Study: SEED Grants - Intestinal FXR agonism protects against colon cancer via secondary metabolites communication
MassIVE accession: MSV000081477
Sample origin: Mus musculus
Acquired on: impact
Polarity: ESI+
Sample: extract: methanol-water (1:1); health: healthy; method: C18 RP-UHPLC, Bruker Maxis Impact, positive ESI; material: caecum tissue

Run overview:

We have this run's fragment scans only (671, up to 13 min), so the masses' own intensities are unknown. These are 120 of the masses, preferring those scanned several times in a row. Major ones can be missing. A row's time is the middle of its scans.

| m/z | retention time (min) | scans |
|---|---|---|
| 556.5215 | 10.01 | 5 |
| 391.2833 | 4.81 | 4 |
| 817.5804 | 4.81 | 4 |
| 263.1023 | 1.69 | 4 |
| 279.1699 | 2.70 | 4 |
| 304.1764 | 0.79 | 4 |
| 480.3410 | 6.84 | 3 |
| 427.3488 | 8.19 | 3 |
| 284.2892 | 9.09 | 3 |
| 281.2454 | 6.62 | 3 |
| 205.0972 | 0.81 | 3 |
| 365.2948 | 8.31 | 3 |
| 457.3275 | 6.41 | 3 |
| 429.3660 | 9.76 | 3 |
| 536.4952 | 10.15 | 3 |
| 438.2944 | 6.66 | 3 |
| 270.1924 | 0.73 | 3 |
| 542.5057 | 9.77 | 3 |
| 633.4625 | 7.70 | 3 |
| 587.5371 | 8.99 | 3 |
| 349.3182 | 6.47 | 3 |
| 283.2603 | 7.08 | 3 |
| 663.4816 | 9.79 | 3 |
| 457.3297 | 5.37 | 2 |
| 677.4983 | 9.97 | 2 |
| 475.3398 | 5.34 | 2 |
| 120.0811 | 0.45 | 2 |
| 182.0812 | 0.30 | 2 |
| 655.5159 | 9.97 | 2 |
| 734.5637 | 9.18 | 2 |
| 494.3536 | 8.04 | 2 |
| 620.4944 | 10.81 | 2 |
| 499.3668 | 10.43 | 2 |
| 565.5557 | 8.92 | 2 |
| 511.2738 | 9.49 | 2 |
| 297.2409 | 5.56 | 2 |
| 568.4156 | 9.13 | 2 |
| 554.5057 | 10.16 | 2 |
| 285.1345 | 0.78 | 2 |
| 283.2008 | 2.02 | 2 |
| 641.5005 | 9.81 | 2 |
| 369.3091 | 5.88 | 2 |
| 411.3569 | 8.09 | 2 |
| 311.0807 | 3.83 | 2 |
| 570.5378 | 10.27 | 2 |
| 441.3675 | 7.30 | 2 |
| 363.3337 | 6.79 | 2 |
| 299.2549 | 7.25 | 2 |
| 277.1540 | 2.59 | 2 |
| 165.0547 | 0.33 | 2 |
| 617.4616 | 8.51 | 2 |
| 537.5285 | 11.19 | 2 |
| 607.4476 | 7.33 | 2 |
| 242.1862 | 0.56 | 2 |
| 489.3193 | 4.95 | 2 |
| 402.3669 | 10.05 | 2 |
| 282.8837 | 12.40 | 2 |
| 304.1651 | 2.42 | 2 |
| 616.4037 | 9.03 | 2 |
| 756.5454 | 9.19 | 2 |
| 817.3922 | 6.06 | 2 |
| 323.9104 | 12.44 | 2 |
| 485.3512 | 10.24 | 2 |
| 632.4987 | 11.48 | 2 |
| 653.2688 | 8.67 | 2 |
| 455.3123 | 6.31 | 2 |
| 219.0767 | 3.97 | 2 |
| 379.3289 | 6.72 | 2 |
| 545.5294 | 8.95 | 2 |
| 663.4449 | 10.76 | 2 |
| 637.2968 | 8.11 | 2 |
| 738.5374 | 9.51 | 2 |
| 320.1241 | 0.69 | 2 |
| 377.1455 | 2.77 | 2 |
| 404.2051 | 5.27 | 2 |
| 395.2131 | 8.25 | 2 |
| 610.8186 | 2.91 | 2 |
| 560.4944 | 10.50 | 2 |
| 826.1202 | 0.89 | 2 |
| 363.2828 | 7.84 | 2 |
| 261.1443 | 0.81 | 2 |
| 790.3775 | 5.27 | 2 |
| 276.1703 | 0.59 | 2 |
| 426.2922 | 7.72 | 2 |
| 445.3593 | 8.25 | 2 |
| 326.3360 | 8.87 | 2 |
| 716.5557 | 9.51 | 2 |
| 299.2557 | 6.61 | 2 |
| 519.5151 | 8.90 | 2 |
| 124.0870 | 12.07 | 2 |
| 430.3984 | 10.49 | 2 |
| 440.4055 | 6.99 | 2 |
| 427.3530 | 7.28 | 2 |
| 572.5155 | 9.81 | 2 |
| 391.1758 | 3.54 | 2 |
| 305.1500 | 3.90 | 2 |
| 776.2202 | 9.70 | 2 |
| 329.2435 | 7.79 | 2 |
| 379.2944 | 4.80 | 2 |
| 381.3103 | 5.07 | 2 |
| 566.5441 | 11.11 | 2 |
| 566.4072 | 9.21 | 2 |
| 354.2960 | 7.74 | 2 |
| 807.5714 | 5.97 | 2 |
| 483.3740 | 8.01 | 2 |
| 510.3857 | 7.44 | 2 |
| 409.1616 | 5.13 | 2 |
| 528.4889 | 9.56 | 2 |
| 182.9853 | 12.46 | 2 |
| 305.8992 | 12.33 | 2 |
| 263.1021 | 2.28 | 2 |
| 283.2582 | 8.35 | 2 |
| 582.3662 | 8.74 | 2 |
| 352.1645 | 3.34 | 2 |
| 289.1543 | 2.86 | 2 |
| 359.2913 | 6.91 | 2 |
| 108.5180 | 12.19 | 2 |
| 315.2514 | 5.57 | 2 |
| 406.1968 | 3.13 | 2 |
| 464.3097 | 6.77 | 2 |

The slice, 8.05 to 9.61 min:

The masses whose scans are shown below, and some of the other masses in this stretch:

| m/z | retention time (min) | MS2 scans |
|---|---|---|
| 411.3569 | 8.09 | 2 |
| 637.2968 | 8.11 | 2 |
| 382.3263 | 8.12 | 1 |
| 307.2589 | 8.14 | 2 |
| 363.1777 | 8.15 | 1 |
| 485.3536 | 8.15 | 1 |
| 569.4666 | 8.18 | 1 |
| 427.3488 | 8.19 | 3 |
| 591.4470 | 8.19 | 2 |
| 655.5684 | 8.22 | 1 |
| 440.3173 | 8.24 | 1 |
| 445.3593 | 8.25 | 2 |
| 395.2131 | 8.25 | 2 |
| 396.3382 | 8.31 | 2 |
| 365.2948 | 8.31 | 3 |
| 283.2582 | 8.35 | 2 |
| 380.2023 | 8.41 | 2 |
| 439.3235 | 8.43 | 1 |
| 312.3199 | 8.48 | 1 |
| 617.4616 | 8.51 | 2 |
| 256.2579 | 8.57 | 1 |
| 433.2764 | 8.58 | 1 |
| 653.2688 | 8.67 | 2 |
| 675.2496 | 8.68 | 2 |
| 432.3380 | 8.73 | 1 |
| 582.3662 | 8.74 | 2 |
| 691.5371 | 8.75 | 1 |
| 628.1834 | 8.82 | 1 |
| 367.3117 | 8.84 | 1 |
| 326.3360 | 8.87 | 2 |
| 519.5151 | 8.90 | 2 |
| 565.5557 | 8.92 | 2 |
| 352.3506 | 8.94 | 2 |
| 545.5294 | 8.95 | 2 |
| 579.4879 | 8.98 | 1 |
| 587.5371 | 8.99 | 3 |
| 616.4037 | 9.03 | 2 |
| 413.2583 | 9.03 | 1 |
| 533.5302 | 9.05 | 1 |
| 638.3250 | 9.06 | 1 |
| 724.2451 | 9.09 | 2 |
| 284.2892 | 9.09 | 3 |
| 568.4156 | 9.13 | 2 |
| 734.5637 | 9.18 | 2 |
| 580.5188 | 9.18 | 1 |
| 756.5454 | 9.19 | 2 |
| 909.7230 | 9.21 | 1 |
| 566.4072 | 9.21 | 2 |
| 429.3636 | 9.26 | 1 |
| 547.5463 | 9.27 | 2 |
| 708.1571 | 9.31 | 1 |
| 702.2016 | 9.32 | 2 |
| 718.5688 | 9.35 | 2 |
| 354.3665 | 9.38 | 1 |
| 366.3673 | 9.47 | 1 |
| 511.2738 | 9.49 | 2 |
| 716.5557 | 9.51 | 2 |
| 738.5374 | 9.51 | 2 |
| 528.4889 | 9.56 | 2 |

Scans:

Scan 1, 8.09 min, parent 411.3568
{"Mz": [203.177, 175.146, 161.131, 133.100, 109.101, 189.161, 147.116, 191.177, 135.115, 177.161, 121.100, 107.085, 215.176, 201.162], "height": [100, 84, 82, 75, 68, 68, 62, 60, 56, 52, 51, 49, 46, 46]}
Ion C29H47O+, likely [M+H]+ of C29H46O; structure open.
Candidates for C29H46O [M+H]+, with the chance of each: CC1(C)CCC2CCC3(C)C(=CCC4C5(C)CCC(=O)C(C)(C)C5CCC43C)C2C1: 29%; CC1CCC2(C)CCC3(C)C(=CCC4C5(C)CCC(=O)C(C)C5CCC43C)C2C1C: 3%; other: 68%
Assigned peaks: 201.162 C15H21+; 191.177 C14H23+; 175.146 C13H19+; 161.131 C12H17+; 147.116 C11H15+; 135.115 C10H15+; 133.100 C10H13+; 121.100 C9H13+; 109.101 C8H13+; 107.085 C8H11+

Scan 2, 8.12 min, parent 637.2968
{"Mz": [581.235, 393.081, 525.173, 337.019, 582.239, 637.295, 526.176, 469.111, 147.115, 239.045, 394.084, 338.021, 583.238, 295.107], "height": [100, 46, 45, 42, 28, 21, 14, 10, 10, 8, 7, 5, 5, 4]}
Ion formula probably C33H51O8P2+.
Candidates for C33H50O8P2 [M+H]+, with the chance of each: CC(C)(C)c1ccc(OP2(=O)OCC3(CO2)COP(=O)(Oc2ccc(C(C)(C)C)cc2C(C)(C)C)OC3)c(C(C)(C)C)c1: 47%; other: 53%
Assigned peaks: 581.235 C29H43O8P2+; 393.081 C15H23O8P2+; 147.115 C11H15+

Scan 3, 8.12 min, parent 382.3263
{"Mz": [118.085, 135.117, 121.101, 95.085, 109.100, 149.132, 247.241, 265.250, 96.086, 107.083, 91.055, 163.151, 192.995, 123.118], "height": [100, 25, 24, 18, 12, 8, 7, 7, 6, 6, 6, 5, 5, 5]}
Tentatively the lipid FA 18:1 amide of valine (C23H43NO3, [M+H]+).
Assigned peaks: 265.250 C18H33O+; 247.241 C18H31+; 149.132 C11H17+; 135.117 C10H15+; 123.118 C9H15+; 121.101 C9H13+; 118.085 C5H12NO2+; 109.100 C8H13+; 95.085 C7H11+; 91.055 C7H7+

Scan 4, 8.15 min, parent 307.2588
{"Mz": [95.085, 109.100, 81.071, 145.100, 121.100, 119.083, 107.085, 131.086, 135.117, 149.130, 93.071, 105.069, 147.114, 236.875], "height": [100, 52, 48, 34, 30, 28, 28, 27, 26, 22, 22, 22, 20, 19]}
Tentatively the lipid FA 20:3 (C20H34O2, [M+H]+). A better scan would help confirm this.
Assigned peaks: 145.100 C11H13+; 135.117 C10H15+; 131.086 C10H11+; 121.100 C9H13+; 109.100 C8H13+; 107.085 C8H11+; 105.069 C8H9+; 95.085 C7H11+; 93.071 C7H9+; 81.071 C6H9+

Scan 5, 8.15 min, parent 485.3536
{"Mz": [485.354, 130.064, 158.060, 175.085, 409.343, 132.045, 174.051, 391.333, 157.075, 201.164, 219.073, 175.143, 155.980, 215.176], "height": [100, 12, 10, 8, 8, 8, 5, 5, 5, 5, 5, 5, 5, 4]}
Ion formula probably C29H50NaO4+. Another ion of the same compound would help confirm this.

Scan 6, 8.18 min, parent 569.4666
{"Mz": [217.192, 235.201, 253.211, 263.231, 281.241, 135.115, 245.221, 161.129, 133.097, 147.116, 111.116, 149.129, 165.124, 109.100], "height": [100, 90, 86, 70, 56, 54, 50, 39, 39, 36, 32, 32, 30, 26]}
By mass alone: 111.116 C8H15+. No confident formula. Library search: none.

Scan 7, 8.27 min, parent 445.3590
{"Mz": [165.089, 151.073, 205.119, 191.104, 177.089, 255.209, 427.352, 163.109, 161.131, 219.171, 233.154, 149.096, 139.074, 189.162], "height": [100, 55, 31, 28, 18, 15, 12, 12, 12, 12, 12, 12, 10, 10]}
Losses from the precursor: H2O to 427.352. Candidate ion formulas, none certain: C24H49N2O5+ 0.28. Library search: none.

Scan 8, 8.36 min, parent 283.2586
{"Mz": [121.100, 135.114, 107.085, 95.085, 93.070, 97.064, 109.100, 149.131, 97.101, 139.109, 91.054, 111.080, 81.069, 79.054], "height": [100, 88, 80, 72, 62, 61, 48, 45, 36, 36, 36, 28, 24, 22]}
Ion C18H35O2+, likely [M+H]+ of C18H34O2; structure open. Class: Fatty Acyls.
Assigned peaks: 149.131 C11H17+; 121.100 C9H13+; 111.080 C7H11O+; 109.100 C8H13+; 107.085 C8H11+; 97.101 C7H13+; 97.064 C6H9O+; 95.085 C7H11+; 93.070 C7H9+; 91.054 C7H7+; 81.069 C6H9+; 79.054 C6H7+

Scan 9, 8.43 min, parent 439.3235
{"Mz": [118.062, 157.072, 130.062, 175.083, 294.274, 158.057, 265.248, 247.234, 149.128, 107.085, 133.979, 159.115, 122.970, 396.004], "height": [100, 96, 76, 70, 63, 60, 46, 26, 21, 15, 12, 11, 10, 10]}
No confident formula. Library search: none.

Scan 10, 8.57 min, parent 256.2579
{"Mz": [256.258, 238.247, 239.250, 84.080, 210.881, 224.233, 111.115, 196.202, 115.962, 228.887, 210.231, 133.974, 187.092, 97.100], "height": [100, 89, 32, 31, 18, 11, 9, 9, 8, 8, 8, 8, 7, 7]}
Losses from the precursor: H2O to 238.247, CH4O to 224.233. No confident formula. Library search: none.

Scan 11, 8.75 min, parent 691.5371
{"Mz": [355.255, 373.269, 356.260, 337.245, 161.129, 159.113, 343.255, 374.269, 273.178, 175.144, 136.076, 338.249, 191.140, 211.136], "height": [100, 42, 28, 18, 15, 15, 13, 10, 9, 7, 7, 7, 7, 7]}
Candidate ion formulas, none certain: C37H76N2O7P+ 0.13. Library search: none.

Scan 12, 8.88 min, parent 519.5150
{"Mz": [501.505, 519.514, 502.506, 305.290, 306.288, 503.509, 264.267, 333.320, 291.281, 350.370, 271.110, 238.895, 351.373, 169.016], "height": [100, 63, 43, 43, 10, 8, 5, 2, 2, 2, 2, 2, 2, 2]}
Likely inorganic or metal-containing ion.

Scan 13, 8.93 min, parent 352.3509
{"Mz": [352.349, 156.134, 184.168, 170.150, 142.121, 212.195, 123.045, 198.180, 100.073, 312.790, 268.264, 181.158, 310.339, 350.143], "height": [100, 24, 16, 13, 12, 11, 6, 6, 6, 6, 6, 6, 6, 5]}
Losses from the precursor: C2H2O to 310.339. No confident formula. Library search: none.

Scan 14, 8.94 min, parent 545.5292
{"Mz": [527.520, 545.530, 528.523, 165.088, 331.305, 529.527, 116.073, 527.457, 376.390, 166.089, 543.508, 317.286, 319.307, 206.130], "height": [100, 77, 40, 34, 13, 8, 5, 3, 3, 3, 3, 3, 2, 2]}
Likely inorganic or metal-containing ion.

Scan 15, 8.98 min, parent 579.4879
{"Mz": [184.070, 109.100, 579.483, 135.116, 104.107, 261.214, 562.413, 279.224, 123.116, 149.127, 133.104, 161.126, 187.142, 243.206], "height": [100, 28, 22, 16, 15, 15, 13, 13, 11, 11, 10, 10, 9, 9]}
By mass alone: 104.107 C5H14NO+. No confident formula. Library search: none.

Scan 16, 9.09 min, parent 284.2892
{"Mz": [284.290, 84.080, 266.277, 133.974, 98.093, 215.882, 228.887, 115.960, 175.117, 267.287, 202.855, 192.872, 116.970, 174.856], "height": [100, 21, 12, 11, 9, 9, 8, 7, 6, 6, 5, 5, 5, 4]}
Losses from the precursor: H2O to 266.277. By mass alone: 84.080 C5H10N+. Possible markers: 84.080 (lysine or pipecolate immonium). No confident formula. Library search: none.

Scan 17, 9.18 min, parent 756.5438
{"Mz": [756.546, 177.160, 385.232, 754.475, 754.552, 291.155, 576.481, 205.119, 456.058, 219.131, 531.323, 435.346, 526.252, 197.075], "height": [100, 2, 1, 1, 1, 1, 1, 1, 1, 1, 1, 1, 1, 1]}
Ion formula probably C42H79NO8P+. A better scan would help confirm this.

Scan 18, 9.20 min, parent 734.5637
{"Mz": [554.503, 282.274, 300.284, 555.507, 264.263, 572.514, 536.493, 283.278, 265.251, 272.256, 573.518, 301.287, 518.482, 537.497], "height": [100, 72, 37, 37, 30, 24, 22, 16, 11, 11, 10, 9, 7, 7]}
Losses from the precursor: C6H10O5 to 572.514, C6H12O6 to 554.503. No confident formula. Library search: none.

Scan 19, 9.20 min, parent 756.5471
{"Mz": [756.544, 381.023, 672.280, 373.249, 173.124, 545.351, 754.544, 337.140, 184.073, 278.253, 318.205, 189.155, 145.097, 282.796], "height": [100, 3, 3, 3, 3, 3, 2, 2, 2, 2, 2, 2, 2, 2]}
Fragments are those of a phosphatidylcholine. Mass fits PC 34:3, C42H78NO8P, as [M+H]+. Only the total of carbons and double bonds is known.
Assigned peaks: 756.544 precursor; 318.205 C19H28NO3+; 184.073 C5H15NO4P+

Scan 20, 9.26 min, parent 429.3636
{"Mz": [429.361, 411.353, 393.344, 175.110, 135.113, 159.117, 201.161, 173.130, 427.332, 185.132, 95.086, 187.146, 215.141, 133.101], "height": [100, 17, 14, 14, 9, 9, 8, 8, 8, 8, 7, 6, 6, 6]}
Losses from the precursor: H2O to 411.353, 2 H2O to 393.344. Candidate ion formulas, none certain: C24H49N2O4+ 0.81. The first would be C24H48N2O4 as [M+H]+. Under C24H49N2O4+: assigned ions: 411.353 C24H47N2O3+, 393.344 C24H45N2O2+, 201.161 C10H21N2O2+, 187.146 C14H19+, 185.132 C14H17+, 175.110 C12H15O+, 173.130 C8H17N2O2+, 159.117 C12H15+, 135.113 C5H15N2O2+, 133.101 C10H13+, 95.086 C7H11+. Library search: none.

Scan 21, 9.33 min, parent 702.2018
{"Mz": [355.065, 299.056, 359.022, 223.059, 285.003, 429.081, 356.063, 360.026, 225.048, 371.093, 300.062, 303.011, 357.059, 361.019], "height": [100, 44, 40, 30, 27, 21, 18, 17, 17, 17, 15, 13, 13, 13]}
Likely siloxane background ion. A better scan would help confirm this.

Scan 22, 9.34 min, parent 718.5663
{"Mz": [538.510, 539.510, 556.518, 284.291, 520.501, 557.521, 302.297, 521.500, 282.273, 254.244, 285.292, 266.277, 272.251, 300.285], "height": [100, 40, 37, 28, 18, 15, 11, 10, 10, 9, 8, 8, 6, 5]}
Losses from the precursor: C6H10O5 to 556.518, C6H12O6 to 538.510. No confident formula. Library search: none.

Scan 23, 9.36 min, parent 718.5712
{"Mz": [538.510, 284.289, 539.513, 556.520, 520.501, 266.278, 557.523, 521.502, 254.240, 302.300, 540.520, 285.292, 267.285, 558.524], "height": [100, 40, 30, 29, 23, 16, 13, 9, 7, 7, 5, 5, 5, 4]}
Composition C40H80NO9+; not identified further. A better scan would help confirm this.

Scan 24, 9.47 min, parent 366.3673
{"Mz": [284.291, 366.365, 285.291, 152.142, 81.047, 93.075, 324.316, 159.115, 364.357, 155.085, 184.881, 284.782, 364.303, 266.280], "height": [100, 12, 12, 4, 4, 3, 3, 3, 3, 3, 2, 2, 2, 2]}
Composition C24H48NO+; not identified further. A better scan would help confirm this. Some main peaks are unassigned, so the spectrum may be mixed.

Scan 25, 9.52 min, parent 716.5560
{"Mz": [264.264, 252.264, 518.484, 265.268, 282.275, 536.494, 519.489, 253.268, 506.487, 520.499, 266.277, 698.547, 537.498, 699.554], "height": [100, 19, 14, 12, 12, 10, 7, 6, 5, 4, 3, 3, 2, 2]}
Ion formula probably C40H78NO9+. A better scan would help confirm this. Some main peaks are unassigned, so the spectrum may be mixed.

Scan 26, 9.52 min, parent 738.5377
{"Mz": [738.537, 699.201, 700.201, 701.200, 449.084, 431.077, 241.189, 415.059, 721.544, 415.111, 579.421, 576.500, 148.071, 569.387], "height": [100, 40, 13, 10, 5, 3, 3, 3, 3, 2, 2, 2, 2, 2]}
Ion formula probably C42H77NO7P+. A better scan would help confirm this.

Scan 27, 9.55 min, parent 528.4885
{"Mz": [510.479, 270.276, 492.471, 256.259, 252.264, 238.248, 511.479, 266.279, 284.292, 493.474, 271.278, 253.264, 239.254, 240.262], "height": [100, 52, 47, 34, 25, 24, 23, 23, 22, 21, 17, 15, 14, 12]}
Losses from the precursor: H2O to 510.479, 2 H2O to 492.471. Candidate ion formulas, none certain: C32H67NO2P+ 0.32. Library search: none.

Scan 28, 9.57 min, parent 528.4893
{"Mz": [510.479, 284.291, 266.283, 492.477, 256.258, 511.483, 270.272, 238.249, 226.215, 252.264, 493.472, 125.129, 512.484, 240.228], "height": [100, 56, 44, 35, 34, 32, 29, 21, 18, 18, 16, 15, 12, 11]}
Losses from the precursor: H2O to 510.479. No confident formula. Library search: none.

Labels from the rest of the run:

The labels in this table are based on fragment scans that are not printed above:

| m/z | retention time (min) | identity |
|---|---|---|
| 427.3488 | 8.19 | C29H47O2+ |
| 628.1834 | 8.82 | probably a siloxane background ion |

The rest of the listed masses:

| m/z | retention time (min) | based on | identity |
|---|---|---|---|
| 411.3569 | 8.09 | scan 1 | probably C29H46O [M+H]+ |
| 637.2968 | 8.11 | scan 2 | tentatively C33H51O8P2+ |
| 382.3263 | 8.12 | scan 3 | tentatively FA 18:1 amide of valine, C23H43NO3 [M+H]+ |
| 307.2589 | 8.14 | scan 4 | tentatively FA 20:3, C20H34O2 [M+H]+ |
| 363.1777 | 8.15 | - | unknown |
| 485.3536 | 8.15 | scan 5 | tentatively C29H50NaO4+ |
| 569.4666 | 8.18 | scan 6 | unknown |
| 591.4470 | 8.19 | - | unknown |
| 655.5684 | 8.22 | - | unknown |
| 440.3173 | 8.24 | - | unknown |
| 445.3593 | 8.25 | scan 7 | unknown |
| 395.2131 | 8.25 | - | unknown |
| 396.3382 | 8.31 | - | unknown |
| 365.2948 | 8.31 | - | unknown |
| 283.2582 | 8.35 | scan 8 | probably C18H34O2 [M+H]+ |
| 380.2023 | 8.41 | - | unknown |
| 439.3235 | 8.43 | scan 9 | unknown |
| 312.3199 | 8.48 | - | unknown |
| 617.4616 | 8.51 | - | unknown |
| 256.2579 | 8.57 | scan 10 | unknown |
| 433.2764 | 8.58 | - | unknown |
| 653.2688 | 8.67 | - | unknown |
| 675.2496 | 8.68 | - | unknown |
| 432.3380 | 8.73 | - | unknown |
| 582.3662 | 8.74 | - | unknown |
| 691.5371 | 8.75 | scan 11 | unknown |
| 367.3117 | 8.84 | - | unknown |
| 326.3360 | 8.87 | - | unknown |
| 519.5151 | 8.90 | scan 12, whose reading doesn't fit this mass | unknown |
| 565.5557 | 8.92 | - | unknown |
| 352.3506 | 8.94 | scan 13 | unknown |
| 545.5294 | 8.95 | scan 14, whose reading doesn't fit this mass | unknown |
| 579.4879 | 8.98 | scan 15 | unknown |
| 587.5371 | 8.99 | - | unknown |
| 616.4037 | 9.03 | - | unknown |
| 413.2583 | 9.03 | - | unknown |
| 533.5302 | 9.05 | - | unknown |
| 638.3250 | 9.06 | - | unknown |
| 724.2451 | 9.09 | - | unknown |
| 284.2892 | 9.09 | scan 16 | unknown |
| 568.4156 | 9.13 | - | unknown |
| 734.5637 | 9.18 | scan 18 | unknown |
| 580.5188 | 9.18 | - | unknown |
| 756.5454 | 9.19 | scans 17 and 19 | PC 34:3, C42H78NO8P [M+H]+ |
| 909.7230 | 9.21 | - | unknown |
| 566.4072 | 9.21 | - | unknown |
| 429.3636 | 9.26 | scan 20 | unknown |
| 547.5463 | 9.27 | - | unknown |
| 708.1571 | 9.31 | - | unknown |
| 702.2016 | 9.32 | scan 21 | probably a siloxane background ion |
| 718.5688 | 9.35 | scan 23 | probably C40H80NO9+ |
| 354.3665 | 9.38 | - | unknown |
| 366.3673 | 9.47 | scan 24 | probably C24H48NO+ (the spectrum may be mixed) |
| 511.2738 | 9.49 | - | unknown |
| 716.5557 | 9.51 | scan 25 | tentatively C40H78NO9+ (the spectrum may be mixed) |
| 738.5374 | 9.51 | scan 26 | tentatively C42H77NO7P+ |
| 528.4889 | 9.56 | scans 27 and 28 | unknown |